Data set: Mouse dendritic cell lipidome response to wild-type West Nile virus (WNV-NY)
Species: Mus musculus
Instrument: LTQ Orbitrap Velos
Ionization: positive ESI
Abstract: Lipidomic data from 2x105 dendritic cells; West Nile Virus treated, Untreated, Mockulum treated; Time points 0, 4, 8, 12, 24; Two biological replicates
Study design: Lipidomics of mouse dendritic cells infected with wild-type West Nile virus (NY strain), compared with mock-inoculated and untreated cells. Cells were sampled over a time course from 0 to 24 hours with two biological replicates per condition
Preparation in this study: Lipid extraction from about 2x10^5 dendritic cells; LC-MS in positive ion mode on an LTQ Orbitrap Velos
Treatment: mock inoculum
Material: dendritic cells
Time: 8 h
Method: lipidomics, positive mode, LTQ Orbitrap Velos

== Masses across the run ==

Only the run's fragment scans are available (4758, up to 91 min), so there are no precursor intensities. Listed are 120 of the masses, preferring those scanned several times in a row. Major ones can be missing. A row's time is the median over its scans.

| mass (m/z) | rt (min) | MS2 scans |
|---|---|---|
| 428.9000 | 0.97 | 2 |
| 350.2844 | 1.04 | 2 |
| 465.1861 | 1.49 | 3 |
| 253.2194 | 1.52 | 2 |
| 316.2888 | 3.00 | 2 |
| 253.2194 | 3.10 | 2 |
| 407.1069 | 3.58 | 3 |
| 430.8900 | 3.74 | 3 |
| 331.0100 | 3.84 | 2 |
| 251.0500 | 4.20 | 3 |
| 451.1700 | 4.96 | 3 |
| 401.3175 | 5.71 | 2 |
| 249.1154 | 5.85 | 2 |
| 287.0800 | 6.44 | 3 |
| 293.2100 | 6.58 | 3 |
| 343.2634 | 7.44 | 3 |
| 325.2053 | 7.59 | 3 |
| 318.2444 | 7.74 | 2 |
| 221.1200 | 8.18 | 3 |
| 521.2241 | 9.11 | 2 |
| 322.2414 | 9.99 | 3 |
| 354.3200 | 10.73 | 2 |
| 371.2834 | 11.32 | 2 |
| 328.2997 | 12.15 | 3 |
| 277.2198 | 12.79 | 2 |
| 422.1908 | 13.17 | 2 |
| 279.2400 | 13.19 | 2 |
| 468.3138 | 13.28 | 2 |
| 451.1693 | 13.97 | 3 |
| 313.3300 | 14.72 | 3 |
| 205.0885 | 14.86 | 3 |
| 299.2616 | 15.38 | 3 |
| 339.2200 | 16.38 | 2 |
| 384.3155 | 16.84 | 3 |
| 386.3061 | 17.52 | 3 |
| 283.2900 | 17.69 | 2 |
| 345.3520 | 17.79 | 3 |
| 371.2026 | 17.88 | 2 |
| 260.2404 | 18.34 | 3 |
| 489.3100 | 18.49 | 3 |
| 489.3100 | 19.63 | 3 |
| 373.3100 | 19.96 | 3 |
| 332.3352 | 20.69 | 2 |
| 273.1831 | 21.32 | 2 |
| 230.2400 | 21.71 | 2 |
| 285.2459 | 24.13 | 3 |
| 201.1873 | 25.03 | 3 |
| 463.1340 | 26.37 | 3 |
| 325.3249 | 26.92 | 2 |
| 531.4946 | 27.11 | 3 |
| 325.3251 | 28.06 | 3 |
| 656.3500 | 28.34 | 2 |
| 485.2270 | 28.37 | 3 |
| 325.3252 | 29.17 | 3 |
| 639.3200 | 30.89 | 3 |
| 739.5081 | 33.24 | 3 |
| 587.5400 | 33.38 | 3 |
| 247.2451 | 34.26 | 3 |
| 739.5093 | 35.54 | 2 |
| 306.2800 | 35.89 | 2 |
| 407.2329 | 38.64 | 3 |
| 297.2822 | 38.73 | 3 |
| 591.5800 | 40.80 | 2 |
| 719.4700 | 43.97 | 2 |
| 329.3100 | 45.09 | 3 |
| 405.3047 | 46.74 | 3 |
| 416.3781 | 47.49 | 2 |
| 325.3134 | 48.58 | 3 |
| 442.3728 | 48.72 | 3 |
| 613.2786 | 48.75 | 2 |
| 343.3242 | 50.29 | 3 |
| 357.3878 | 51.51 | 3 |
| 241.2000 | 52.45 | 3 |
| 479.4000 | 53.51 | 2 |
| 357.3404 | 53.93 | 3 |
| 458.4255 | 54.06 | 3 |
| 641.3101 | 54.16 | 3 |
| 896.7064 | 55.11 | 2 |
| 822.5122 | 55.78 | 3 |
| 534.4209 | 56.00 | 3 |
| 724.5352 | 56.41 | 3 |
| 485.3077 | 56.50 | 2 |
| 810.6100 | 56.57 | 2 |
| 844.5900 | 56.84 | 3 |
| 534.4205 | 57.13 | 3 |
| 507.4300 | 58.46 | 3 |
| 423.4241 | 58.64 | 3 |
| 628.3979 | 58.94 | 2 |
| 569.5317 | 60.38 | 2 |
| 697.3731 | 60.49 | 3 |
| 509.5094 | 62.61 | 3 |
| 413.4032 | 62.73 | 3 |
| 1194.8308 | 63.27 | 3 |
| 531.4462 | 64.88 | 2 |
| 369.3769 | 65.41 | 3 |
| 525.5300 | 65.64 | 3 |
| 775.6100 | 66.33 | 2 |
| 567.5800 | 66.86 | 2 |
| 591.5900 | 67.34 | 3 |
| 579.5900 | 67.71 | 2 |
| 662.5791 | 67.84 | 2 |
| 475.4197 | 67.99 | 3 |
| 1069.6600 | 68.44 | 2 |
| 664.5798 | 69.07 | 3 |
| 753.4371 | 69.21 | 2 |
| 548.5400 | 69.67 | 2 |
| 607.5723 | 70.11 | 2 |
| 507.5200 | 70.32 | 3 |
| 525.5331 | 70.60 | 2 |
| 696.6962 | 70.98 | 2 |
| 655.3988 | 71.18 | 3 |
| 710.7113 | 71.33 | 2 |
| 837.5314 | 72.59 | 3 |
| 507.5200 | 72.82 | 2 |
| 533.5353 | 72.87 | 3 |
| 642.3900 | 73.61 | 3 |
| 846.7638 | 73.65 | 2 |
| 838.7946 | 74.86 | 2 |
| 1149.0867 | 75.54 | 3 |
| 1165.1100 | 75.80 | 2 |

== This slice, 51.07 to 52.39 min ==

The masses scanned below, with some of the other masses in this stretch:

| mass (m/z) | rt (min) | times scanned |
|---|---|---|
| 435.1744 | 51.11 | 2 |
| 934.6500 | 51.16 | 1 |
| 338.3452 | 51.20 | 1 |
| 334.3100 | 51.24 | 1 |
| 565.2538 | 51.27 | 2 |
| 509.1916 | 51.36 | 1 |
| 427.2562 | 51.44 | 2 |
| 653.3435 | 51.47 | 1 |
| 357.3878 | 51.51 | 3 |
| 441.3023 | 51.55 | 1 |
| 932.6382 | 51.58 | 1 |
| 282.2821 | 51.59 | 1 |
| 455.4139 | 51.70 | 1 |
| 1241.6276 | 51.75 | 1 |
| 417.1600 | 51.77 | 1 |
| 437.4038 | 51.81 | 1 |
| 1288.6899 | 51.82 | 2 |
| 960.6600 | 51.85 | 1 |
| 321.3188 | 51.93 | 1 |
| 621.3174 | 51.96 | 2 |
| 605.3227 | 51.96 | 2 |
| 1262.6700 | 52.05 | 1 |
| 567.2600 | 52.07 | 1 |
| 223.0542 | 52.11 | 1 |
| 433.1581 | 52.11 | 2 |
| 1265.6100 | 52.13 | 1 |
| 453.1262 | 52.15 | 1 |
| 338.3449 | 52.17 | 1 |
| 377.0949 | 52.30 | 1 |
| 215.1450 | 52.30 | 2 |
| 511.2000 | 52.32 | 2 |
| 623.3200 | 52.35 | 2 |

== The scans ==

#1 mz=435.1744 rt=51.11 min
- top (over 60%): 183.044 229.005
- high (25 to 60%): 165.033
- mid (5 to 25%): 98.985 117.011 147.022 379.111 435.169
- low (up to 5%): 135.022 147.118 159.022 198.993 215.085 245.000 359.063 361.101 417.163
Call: Likely formula C19H32O7P2 ([M+H]+, ion C19H33O7P2+).
Assigned peaks: 98.985: H4O4P+ | 147.022: C5H8O3P+ | 165.033: C5H10O4P+ | 229.005: C5H11O6P2+ | 379.111: C15H25O7P2+ (C4H8 lost)
Chance of each structure for C19H32O7P2 [M+H]+: CC(C)(C)c1ccc(OP2OCC(CO)(COP(O)O)CO2)c(C(C)(C)C)c1 (in silico) 0.18 | none of these 0.82

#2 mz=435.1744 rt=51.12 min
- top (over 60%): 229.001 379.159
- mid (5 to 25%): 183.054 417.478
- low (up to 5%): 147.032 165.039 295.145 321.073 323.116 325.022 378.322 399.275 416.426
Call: Best ion formula, uncertain: C19H33O7P2+. A better scan would help confirm this.

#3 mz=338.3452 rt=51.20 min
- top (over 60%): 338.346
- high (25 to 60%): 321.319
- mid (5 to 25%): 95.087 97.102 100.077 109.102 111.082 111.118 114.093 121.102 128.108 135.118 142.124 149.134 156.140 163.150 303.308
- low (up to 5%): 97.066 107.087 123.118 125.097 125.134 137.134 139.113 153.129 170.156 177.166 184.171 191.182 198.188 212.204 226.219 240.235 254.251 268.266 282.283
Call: Likely formula C22H43NO ([M+H]+, ion C22H44NO+). Likely class: Fatty Acyls.
Assigned peaks: 95.087: C7H11+ | 97.066: C6H9O+ | 97.102: C7H13+ | 100.077: C5H10NO+ | 107.087: C8H11+ | 109.102: C8H13+ | 111.082: C7H11O+ | 111.118: C8H15+ | 114.093: C6H12NO+ | 121.102: C9H13+ | 123.118: C9H15+ | 125.097: C8H13O+ | 125.134: C9H17+ | 128.108: C7H14NO+ | 135.118: C10H15+ | 137.134: C10H17+ | 139.113: C9H15O+ | 142.124: C8H16NO+ | 149.134: C11H17+ | 153.129: C10H17O+ | 156.140: C9H18NO+ | 163.150: C12H19+ | 170.156: C10H20NO+ | 177.166: C13H21+ | 184.171: C11H22NO+ | 198.188: C12H24NO+ | 212.204: C13H26NO+ | 226.219: C14H28NO+ | 240.235: C15H30NO+ (C7H14 lost) | 254.251: C16H32NO+ (C6H12 lost) | 268.266: C17H34NO+ (C5H10 lost) | 282.283: C18H36NO+ (C4H8 lost) | 303.308: C22H39+ (H2O + NH3 lost) | 321.319: C22H41O+ (NH3 lost) | 338.346: C22H44NO+ precursor

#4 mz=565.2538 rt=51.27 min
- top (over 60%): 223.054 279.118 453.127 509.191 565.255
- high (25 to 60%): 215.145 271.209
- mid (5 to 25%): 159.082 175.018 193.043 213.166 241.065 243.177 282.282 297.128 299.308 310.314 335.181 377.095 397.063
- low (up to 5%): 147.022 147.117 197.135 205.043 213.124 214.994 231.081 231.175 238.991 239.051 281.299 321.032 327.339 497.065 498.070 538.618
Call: Best ion formula, uncertain: C29H43O7P2+.
Assigned peaks: 159.082: C11H11O+ | 175.018: C6H8O4P+ | 213.166: C16H21+ | 215.145: C15H19O+ | 223.054: C11H12O3P+ | 241.065: C11H14O4P+ | 243.177: C17H23O+ | 271.209: C19H27O+ | 321.032: C11H15O7P2+ | 377.095: C15H23O7P2+ | 397.063: C17H19O7P2+ | 453.127: C21H27O7P2+ | 509.191: C25H35O7P2+ (C4H8 lost) | 565.255: C29H43O7P2+ precursor

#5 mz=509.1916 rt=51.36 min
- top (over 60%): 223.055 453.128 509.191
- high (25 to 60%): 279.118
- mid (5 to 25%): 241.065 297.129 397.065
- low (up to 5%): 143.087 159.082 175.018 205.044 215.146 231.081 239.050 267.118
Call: Likely metal adduct ion.

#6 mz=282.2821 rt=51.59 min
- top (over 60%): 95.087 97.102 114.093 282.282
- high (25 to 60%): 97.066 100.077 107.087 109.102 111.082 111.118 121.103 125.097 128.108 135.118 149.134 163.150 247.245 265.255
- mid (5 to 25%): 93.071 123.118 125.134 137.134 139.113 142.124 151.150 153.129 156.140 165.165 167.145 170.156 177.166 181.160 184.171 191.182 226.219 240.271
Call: Tentatively the lipid FA 18:1 amide (C18H35NO, [M+H]+).
Assigned peaks: 93.071: C7H9+ | 95.087: C7H11+ | 97.066: C6H9O+ | 97.102: C7H13+ | 100.077: C5H10NO+ | 107.087: C8H11+ | 109.102: C8H13+ | 111.082: C7H11O+ | 111.118: C8H15+ | 114.093: C6H12NO+ | 121.103: C9H13+ | 123.118: C9H15+ | 125.097: C8H13O+ | 125.134: C9H17+ | 128.108: C7H14NO+ | 135.118: C10H15+ | 137.134: C10H17+ | 139.113: C9H15O+ | 142.124: C8H16NO+ | 149.134: C11H17+ | 151.150: C11H19+ | 153.129: C10H17O+ | 156.140: C9H18NO+ | 165.165: C12H21+ | 167.145: C11H19O+ | 170.156: C10H20NO+ | 181.160: C12H21O+ | 184.171: C11H22NO+ (C7H14 lost) | 226.219: C14H28NO+ (C4H8 lost) | 240.271: C16H34N+ (C2H2O lost) | 247.245: C18H31+ (H2O + NH3 lost) | 265.255: C18H33O+ (NH3 lost) | 282.282: C18H36NO+ precursor

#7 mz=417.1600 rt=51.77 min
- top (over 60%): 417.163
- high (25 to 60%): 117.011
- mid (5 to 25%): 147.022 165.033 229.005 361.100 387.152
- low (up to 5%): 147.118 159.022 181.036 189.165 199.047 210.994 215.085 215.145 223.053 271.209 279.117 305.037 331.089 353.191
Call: Likely formula C19H30O6P2 ([M+H]+, ion C19H31O6P2+). A better scan would help confirm this.
Assigned peaks: 147.022: C5H8O3P+ | 147.118: C11H15+ | 210.994: C5H9O5P2+ | 215.085: C10H16O3P+ | 229.005: C5H11O6P2+ | 305.037: C11H15O6P2+ | 331.089: C14H21O5P2+ (C5H10O lost) | 361.100: C15H23O6P2+ (C4H8 lost) | 387.152: C18H29O5P2+ (CH2O lost) | 417.163: C19H31O6P2+ precursor
Chance of each structure for C19H30O6P2 [M+H]+: CC(C)(C)c1ccc(OP2OCC3(COP(O)OC3)CO2)c(C(C)(C)C)c1 0.45 | none of these 0.55

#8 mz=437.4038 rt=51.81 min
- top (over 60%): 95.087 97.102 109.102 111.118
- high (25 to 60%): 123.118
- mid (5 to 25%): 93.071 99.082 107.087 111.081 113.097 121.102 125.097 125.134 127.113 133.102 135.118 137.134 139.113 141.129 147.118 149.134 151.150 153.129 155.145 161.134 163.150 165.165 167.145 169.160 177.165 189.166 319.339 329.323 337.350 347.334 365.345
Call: Best ion formula, uncertain: C28H53O3+.
Assigned peaks: 93.071: C7H9+ | 95.087: C7H11+ | 97.102: C7H13+ | 99.082: C6H11O+ | 107.087: C8H11+ | 109.102: C8H13+ | 111.081: C7H11O+ | 111.118: C8H15+ | 113.097: C7H13O+ | 121.102: C9H13+ | 123.118: C9H15+ | 125.097: C8H13O+ | 125.134: C9H17+ | 127.113: C8H15O+ | 133.102: C10H13+ | 135.118: C10H15+ | 137.134: C10H17+ | 139.113: C9H15O+ | 141.129: C9H17O+ | 147.118: C11H15+ | 149.134: C11H17+ | 151.150: C11H19+ | 153.129: C10H17O+ | 155.145: C10H19O+ | 161.134: C12H17+ | 163.150: C12H19+ | 165.165: C12H21+ | 167.145: C11H19O+ | 169.160: C11H21O+ | 177.165: C13H21+ | 189.166: C14H21+ | 319.339: C23H43+ | 337.350: C23H45O+ | 347.334: C24H43O+ (C4H10O2 lost) | 365.345: C24H45O2+ (C4H8O lost)

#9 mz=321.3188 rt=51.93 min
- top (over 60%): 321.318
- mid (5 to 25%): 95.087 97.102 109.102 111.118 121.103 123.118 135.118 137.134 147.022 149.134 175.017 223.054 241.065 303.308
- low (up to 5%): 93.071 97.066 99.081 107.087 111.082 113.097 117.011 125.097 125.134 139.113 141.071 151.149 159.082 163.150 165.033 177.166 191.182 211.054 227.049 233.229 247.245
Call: Best ion formula, uncertain: C22H41O+.
Assigned peaks: 93.071: C7H9+ | 95.087: C7H11+ | 97.066: C6H9O+ | 97.102: C7H13+ | 99.081: C6H11O+ | 107.087: C8H11+ | 109.102: C8H13+ | 111.082: C7H11O+ | 111.118: C8H15+ | 113.097: C7H13O+ | 121.103: C9H13+ | 123.118: C9H15+ | 125.097: C8H13O+ | 125.134: C9H17+ | 135.118: C10H15+ | 137.134: C10H17+ | 139.113: C9H15O+ | 149.134: C11H17+ | 151.149: C11H19+ | 163.150: C12H19+ | 177.166: C13H21+ | 191.182: C14H23+ | 233.229: C17H29+ (C5H12O lost) | 247.245: C18H31+ (C4H10O lost) | 303.308: C22H39+ (H2O lost) | 321.318: C22H41O+ precursor

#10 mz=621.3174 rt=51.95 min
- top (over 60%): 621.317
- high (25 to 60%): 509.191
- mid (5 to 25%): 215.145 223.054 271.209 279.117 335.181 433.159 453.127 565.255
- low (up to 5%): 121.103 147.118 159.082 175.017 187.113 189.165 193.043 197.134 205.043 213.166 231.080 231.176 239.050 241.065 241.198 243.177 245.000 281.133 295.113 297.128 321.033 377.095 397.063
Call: Likely formula C33H50O7P2 ([M+H]+, ion C33H51O7P2+).
Assigned peaks: 147.118: C11H15+ | 159.082: C11H11O+ | 213.166: C16H21+ | 215.145: C15H19O+ | 243.177: C17H23O+ | 271.209: C19H27O+ | 377.095: C15H23O7P2+ | 397.063: C17H19O7P2+ | 433.159: C19H31O7P2+ | 453.127: C21H27O7P2+ | 509.191: C25H35O7P2+ | 565.255: C29H43O7P2+ (C4H8 lost) | 621.317: C33H51O7P2+ precursor

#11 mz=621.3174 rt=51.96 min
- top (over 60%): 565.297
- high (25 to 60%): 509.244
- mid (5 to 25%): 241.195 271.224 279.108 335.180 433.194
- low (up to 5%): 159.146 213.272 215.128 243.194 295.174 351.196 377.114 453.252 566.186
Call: Composition C33H51O7P2+; not identified further. A better scan would help confirm this.

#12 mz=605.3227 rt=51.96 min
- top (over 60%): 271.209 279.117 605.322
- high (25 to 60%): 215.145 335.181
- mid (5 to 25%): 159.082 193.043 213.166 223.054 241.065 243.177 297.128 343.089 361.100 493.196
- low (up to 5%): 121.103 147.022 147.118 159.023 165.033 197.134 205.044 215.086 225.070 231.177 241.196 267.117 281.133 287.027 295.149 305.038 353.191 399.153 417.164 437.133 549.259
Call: [M+H]+ of C33H50O6P2: Bis (2,4-di-tert-butylphenyl) pentaerythritol diphosphite, CC(C)(C)c1ccc(OP2OCC3(CO2)COP(Oc2ccc(C(C)(C)C)cc2C(C)(C)C)OC3)c(C(C)(C)C)c1, or an isomer much like it.
Assigned peaks: 159.082: C11H11O+ | 213.166: C16H21+ | 215.145: C15H19O+ | 243.177: C17H23O+ | 271.209: C19H27O+ | 343.089: C15H21O5P2+ | 361.100: C15H23O6P2+ | 493.196: C25H35O6P2+ | 549.259: C29H43O6P2+ (C4H8 lost) | 605.322: C33H51O6P2+ precursor
Chance of each structure for C33H50O6P2 [M+H]+: Bis (2,4-di-tert-butylphenyl) pentaerythritol diphosphite, CC(C)(C)c1ccc(OP2OCC3(CO2)COP(Oc2ccc(C(C)(C)C)cc2C(C)(C)C)OC3)c(C(C)(C)C)c1 0.41 | none of these 0.59

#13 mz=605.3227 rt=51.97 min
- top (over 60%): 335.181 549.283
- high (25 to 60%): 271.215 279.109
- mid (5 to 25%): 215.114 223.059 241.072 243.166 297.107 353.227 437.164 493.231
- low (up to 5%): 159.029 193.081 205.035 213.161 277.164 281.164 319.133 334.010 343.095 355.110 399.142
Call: Likely Bis (2,4-di-tert-butylphenyl) pentaerythritol diphosphite, CC(C)(C)c1ccc(OP2OCC3(CO2)COP(Oc2ccc(C(C)(C)C)cc2C(C)(C)C)OC3)c(C(C)(C)C)c1 (C33H50O6P2, [M+H]+). Likely class: Benzene and substituted derivatives. A better scan would help confirm this.
Assigned peaks: 353.227: C20H34O3P+ | 493.231: C26H39O5P2+
Chance of each structure for C33H50O6P2 [M+H]+: Bis (2,4-di-tert-butylphenyl) pentaerythritol diphosphite, CC(C)(C)c1ccc(OP2OCC3(CO2)COP(Oc2ccc(C(C)(C)C)cc2C(C)(C)C)OC3)c(C(C)(C)C)c1 0.73 | none of these 0.27

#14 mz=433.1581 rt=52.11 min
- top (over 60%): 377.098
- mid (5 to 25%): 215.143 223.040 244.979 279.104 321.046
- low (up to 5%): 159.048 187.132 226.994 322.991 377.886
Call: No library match. Ranked ion formulas (unconfirmed): C20H25N4O5S+, score 0.16. Neutral losses: C4H8 to 377.098.

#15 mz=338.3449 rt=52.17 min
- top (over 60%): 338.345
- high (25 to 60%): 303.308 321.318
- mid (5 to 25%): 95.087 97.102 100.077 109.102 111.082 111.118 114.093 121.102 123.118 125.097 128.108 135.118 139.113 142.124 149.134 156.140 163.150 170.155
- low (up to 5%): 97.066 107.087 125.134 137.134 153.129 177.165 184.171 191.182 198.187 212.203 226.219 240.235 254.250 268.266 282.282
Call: Likely formula C22H43NO ([M+H]+, ion C22H44NO+). Likely class: Fatty Acyls.
Assigned peaks: 95.087: C7H11+ | 97.066: C6H9O+ | 97.102: C7H13+ | 100.077: C5H10NO+ | 107.087: C8H11+ | 109.102: C8H13+ | 111.082: C7H11O+ | 111.118: C8H15+ | 114.093: C6H12NO+ | 121.102: C9H13+ | 123.118: C9H15+ | 125.097: C8H13O+ | 125.134: C9H17+ | 128.108: C7H14NO+ | 135.118: C10H15+ | 137.134: C10H17+ | 139.113: C9H15O+ | 142.124: C8H16NO+ | 149.134: C11H17+ | 153.129: C10H17O+ | 156.140: C9H18NO+ | 163.150: C12H19+ | 170.155: C10H20NO+ | 177.165: C13H21+ | 184.171: C11H22NO+ | 198.187: C12H24NO+ | 212.203: C13H26NO+ | 226.219: C14H28NO+ | 240.235: C15H30NO+ (C7H14 lost) | 254.250: C16H32NO+ (C6H12 lost) | 268.266: C17H34NO+ (C5H10 lost) | 282.282: C18H36NO+ (C4H8 lost) | 303.308: C22H39+ (H2O + NH3 lost) | 321.318: C22H41O+ (NH3 lost) | 338.345: C22H44NO+ precursor

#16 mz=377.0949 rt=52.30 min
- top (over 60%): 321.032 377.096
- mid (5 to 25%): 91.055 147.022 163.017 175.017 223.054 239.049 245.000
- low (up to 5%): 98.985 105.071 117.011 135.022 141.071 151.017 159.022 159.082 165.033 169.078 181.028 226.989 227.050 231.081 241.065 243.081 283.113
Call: Likely metal adduct ion.

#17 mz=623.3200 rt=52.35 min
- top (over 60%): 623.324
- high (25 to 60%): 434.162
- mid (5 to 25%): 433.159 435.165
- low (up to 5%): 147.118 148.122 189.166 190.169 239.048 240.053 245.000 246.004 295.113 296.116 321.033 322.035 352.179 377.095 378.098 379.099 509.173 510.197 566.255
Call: Best ion formula, uncertain: C33H51O7P2+. What was isolated is the M+2 isotope of that ion.

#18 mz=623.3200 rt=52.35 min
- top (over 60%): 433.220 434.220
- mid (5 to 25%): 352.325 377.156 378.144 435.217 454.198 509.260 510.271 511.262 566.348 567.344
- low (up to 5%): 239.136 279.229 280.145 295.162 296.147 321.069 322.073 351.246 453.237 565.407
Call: Best ion formula, uncertain: C33H51O7P2+. What was isolated is the M+2 isotope of that ion.

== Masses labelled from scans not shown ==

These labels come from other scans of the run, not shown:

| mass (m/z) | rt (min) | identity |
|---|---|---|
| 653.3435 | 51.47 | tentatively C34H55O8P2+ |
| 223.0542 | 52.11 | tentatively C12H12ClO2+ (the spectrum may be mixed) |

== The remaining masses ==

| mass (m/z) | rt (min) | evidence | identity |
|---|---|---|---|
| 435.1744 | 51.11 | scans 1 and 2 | probably C19H32O7P2 [M+H]+ |
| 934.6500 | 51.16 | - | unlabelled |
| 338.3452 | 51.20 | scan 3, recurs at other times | probably C22H43NO [M+H]+ (perhaps background, or a peak's tail) |
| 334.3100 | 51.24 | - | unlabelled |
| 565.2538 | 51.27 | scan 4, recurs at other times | tentatively C29H43O7P2+ (perhaps background, or a peak's tail) |
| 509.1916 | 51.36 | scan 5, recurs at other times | probably a metal adduct ion (perhaps background, or a peak's tail) |
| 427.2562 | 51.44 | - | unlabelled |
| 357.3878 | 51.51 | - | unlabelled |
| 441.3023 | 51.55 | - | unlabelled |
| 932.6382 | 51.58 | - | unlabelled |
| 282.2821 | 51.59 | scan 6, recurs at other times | tentatively FA 18:1 amide, C18H35NO [M+H]+, usually a lab contaminant (perhaps background, or a peak's tail) |
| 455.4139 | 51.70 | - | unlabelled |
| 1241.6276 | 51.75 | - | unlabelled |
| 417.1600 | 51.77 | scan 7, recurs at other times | probably C19H30O6P2 [M+H]+ (perhaps background, or a peak's tail) |
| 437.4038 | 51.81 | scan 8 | tentatively C28H53O3+ |
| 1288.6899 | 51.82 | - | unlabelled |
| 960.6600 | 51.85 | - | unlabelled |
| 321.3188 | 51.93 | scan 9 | tentatively C22H41O+ |
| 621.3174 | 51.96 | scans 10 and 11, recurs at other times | probably C33H50O7P2 [M+H]+ (perhaps background, or a peak's tail) |
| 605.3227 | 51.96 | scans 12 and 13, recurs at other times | Bis (2,4-di-tert-butylphenyl) pentaerythritol diphosphite or an isomer, C33H50O6P2 [M+H]+, usually a lab contaminant (perhaps background, or a peak's tail) |
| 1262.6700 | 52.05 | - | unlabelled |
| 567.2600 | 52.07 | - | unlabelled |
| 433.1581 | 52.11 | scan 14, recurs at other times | unlabelled (perhaps background, or a peak's tail) |
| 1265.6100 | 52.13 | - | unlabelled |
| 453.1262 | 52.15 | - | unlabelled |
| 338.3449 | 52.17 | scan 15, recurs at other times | probably C22H43NO [M+H]+ (perhaps background, or a peak's tail) |
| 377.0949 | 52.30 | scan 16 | probably a metal adduct ion |
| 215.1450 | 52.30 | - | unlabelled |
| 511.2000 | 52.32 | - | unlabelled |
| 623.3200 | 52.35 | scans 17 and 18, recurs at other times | perhaps an isotope peak of C33H51O7P2+ (perhaps background, or a peak's tail) |